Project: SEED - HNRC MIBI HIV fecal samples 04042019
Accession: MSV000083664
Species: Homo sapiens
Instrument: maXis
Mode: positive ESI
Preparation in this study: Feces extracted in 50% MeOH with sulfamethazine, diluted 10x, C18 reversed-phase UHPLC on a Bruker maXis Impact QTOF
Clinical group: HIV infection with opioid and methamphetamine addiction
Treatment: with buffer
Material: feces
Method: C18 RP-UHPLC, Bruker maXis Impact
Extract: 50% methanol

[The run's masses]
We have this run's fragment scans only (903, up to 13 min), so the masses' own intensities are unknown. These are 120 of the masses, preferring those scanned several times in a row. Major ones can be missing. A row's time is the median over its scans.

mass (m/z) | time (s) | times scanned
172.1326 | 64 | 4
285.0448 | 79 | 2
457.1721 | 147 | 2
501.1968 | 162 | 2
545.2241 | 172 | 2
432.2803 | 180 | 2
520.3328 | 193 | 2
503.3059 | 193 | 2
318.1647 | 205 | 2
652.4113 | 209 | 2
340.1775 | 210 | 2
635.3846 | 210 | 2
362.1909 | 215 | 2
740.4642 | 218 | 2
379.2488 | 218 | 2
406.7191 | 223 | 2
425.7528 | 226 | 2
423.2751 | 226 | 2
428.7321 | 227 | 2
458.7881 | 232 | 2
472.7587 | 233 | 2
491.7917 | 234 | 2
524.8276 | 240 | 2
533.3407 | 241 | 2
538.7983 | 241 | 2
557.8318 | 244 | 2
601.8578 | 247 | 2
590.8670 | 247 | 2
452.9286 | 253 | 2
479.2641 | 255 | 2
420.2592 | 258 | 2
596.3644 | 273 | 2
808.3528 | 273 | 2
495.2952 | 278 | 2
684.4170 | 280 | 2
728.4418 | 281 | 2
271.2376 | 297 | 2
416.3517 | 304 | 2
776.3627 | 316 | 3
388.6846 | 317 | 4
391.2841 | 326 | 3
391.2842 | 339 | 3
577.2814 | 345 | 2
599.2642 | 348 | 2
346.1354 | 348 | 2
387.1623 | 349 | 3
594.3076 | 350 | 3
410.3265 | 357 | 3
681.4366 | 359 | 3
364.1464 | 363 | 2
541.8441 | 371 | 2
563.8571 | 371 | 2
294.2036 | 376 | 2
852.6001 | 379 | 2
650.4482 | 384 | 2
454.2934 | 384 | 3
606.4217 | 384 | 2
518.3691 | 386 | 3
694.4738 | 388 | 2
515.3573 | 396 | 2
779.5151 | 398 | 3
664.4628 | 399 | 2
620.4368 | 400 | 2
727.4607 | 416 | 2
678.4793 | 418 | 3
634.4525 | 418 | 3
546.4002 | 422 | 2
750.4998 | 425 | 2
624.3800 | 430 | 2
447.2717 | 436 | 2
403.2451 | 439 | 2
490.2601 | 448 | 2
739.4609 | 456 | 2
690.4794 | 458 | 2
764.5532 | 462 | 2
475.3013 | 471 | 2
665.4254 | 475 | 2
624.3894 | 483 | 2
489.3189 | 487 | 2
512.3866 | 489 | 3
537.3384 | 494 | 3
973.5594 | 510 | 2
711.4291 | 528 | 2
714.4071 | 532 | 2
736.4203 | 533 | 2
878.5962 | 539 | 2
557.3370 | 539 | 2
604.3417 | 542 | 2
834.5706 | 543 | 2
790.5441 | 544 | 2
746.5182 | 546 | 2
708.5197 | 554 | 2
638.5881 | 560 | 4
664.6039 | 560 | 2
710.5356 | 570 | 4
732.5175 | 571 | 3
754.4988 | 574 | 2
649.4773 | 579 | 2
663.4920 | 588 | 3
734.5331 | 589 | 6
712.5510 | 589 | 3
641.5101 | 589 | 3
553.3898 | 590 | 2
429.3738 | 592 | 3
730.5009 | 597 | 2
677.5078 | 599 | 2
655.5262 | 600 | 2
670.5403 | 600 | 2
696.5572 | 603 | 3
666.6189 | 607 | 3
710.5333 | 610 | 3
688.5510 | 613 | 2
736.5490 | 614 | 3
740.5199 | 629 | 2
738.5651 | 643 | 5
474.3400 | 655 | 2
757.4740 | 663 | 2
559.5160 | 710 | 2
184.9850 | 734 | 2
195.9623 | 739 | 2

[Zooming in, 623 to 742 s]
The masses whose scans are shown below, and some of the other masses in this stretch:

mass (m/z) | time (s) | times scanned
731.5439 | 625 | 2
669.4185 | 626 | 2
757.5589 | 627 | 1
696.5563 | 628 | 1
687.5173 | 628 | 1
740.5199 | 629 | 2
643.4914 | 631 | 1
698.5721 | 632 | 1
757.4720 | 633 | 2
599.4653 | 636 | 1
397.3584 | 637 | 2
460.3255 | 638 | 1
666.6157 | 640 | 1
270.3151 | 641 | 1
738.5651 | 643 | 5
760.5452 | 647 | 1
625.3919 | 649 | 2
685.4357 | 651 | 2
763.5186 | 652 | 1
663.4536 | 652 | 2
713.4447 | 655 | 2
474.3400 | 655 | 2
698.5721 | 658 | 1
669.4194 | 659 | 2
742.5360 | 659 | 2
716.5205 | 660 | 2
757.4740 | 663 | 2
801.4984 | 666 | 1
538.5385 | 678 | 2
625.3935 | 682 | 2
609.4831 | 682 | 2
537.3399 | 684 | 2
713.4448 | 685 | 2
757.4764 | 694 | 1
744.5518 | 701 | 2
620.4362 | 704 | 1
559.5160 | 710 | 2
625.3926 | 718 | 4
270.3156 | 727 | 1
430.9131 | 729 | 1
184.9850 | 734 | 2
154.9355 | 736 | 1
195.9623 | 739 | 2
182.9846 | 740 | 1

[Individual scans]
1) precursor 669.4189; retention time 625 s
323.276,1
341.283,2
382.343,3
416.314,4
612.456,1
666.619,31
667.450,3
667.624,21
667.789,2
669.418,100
Ion formula C34H62NaO11+; adduct and structure open. This ion alone may not settle the call.

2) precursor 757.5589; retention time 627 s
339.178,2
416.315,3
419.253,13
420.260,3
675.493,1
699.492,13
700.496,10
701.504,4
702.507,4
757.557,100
Ion formula probably C44H78NaO8+. This ion alone may not settle the call.

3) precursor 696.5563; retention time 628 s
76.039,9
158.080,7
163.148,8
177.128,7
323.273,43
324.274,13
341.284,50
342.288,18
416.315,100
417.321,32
Likely CCCCCC=CCC=CCCCCCCCC(=O)OC1CCC2(C)C(CCC3C2CCC2(C)C(C(C)CCC(=O)NCC(=O)O)CCC32)C1 or a close isomer (C44H73NO5, [M+H]+).
Peak assignments:
- 416.315: C26H42NO3+
- 341.284: C24H37O+
- 323.273: C24H35+
- 177.128: C12H17O+
- 163.148: C12H19+
- 158.080: C7H12NO3+
- 76.039: C2H6NO2+

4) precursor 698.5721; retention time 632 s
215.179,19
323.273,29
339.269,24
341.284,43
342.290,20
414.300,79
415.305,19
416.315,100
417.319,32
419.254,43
Not annotated.

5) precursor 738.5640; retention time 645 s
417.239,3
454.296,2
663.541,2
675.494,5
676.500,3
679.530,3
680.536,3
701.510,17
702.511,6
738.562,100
Ion formula probably C44H77NNaO6+. This ion alone may not settle the call.

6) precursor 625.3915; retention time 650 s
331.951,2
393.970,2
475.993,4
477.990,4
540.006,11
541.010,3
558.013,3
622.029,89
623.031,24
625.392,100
Ion formula C32H58NaO10+; adduct and structure open. This ion alone may not settle the call. Much of the strong signal is not assigned to this ion.

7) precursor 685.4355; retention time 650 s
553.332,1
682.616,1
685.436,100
Ion formula C42H63NaO4P+; adduct and structure open. This ion alone may not settle the call.

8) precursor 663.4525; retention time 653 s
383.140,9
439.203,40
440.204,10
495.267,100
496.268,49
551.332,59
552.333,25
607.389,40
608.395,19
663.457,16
[M+H]+ of C42H63O4P, probably Tris(2,4-di-tert-butylphenyl)phosphate, CC(C)(C)c1ccc(OP(=O)(Oc2ccc(C(C)(C)C)cc2C(C)(C)C)Oc2ccc(C(C)(C)C)cc2C(C)(C)C)c(C(C)(C)C)c1.

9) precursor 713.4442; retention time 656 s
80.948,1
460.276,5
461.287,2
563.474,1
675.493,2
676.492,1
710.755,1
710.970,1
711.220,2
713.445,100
Ion formula probably C37H62N4NaO8+.

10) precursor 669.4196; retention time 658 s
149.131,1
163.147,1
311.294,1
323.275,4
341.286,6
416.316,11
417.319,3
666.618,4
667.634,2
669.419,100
Ion formula probably C34H62NaO11+. This ion alone may not settle the call.

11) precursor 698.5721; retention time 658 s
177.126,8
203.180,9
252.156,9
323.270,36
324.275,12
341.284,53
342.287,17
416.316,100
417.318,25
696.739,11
Tentatively CCCCCCCCC=CCCCCCCCC(=O)OC1CCC2(C)C(CCC3C2CCC2(C)C(C(C)CCC(=O)NCC(=O)O)CCC32)C1 or a related isomer (C44H75NO5, [M+H]+). Likely class: Steroids and steroid derivatives.
Peak assignments:
- 416.316: C26H42NO3+
- 341.284: C24H37O+
- 177.126: C12H17O+

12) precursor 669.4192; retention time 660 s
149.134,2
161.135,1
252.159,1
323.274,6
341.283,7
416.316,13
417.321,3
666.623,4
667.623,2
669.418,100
Ion formula probably C34H62NaO11+. This ion alone may not settle the call.

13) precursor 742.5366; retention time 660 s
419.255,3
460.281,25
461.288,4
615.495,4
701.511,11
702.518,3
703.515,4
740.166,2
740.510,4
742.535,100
Elutes with scan 11, and together they fit one molecule, C44H75NO5, as [M+H]+ there and [M+2Na-H]+ here. Without that clue: Ion formula probably C39H78NNaO8P+. This scan alone may not settle the call.
Peak assignments:
- 742.535: precursor
- 460.281: C23H43NO6P+
- 419.255: C21H40O6P+

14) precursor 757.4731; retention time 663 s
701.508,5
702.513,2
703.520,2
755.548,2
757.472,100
Ion formula probably C39H70N2O10P+. This scan alone may not settle the call.

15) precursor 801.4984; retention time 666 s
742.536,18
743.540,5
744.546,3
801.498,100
Ion formula probably C40H74NaO14+. This ion alone may not settle the call.

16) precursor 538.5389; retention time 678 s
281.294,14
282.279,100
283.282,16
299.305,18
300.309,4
Tentatively N-[2-(hexadecanoylamino)ethyl]hexadecanamide, CCCCCCCCCCCCCCCC(=O)NCCNC(=O)CCCCCCCCCCCCCCC or a related isomer (C34H68N2O2, [M+H]+). What was isolated is the M+1 isotope of that ion.

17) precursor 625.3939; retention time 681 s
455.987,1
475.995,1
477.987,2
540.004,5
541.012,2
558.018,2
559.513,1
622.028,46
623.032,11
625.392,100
Ion formula probably C34H57O10+. The call may need more than this one scan.

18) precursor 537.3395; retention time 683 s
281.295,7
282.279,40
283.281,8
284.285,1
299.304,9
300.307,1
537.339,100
Ion formula probably C28H50NaO8+. This ion alone may not settle the call.

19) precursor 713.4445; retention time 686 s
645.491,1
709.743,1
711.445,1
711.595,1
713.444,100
Ion formula C36H66NaO12+; adduct and structure open. This ion alone may not settle the call.

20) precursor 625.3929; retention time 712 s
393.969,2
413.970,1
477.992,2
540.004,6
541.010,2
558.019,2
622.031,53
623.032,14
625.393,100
Ion formula probably C32H58NaO10+. This ion alone may not settle the call.

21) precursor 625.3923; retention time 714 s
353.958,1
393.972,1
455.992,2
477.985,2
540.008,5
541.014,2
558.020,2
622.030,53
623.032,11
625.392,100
Ion formula probably C32H58NaO10+. This ion alone may not settle the call.

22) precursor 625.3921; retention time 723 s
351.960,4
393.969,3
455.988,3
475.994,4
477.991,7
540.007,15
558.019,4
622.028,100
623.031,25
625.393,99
Ion formula C32H58NaO10+; adduct and structure open. This ion alone may not settle the call. Much of the strong signal is not assigned to this ion.

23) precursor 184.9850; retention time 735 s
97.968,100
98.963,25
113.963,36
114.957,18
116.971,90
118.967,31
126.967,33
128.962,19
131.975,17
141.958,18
Likely inorganic or metal-containing ion.

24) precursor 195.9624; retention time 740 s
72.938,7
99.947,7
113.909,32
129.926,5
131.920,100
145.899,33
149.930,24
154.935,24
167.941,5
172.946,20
Likely inorganic or metal-containing ion.

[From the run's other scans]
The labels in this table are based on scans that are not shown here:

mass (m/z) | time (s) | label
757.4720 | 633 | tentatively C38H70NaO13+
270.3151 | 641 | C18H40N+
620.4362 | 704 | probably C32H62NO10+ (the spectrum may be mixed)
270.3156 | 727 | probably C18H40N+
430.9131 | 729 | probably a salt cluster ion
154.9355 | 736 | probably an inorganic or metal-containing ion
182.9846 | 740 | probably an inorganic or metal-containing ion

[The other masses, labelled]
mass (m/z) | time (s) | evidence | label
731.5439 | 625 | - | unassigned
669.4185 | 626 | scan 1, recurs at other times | probably C34H62NaO11+ (perhaps background, or a peak's tail)
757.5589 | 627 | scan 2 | tentatively C44H78NaO8+
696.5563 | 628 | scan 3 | likely CCCCCC=CCC=CCCCCCCCC(=O)OC1CCC2(C)C(CCC3C2CCC2(C)C(C(C)CCC(=O)NCC(=O)O)CCC32)C1 or an isomer, C44H73NO5 [M+H]+
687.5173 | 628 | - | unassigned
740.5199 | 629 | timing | probably [M+2Na-H]+ of the molecule that gives 696.5563 (C44H73NO5)
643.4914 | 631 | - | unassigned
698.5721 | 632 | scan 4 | unassigned
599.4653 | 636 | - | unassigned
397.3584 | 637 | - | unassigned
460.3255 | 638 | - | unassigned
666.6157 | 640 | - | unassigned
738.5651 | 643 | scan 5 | tentatively C44H77NNaO6+
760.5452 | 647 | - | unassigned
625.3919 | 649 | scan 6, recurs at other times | probably C32H58NaO10+ (the spectrum may be mixed) (perhaps background, or a peak's tail)
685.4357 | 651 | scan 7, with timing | probably [M+Na]+ of the molecule that gives 663.4536 (likely Tris(2,4-di-tert-butylphenyl)phosphate), usually a lab contaminant
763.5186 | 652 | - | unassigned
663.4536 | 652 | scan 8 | likely Tris(2,4-di-tert-butylphenyl)phosphate, C42H63O4P [M+H]+, usually a lab contaminant
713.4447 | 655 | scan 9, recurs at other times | tentatively C37H62N4NaO8+ (perhaps background, or a peak's tail)
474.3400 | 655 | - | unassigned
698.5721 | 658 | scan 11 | tentatively CCCCCCCCC=CCCCCCCCC(=O)OC1CCC2(C)C(CCC3C2CCC2(C)C(C(C)CCC(=O)NCC(=O)O)CCC32)C1 or an isomer, C44H75NO5 [M+H]+
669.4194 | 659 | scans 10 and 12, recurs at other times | tentatively C34H62NaO11+ (perhaps background, or a peak's tail)
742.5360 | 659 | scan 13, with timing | tentatively C39H78NNaO8P+, though it may just be [M+2Na-H]+ of the molecule that gives 698.5721 (C44H75NO5)
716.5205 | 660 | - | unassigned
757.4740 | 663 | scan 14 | tentatively C39H70N2O10P+
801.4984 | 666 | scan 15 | tentatively C40H74NaO14+
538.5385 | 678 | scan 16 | perhaps an isotope peak of C34H69N2O2+
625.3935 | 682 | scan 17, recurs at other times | tentatively C34H57O10+ (perhaps background, or a peak's tail)
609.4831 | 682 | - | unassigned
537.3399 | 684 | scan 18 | tentatively C28H50NaO8+
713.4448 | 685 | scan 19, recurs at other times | probably C36H66NaO12+ (perhaps background, or a peak's tail)
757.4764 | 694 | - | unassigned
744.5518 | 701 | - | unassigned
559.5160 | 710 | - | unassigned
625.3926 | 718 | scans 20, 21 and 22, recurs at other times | tentatively C32H58NaO10+ (perhaps background, or a peak's tail)
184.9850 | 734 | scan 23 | probably an inorganic or metal-containing ion
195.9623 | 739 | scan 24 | probably an inorganic or metal-containing ion

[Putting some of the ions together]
- At 628 s, 2 masses probably come from one molecule, likely CCCCCC=CCC=CCCCCCCCC(=O)OC1CCC2(C)C(CCC3C2CCC2(C)C(C(C)CCC(=O)NCC(=O)O)CCC32)C1 or an isomer (C44H73NO5): 696.5563 [M+H]+ and 740.5199 [M+2Na-H]+.
- At 652 s, 2 masses probably come from one molecule, likely Tris(2,4-di-tert-butylphenyl)phosphate (C42H63O4P), usually a lab contaminant: 663.4536 [M+H]+ and 685.4357 [M+Na]+.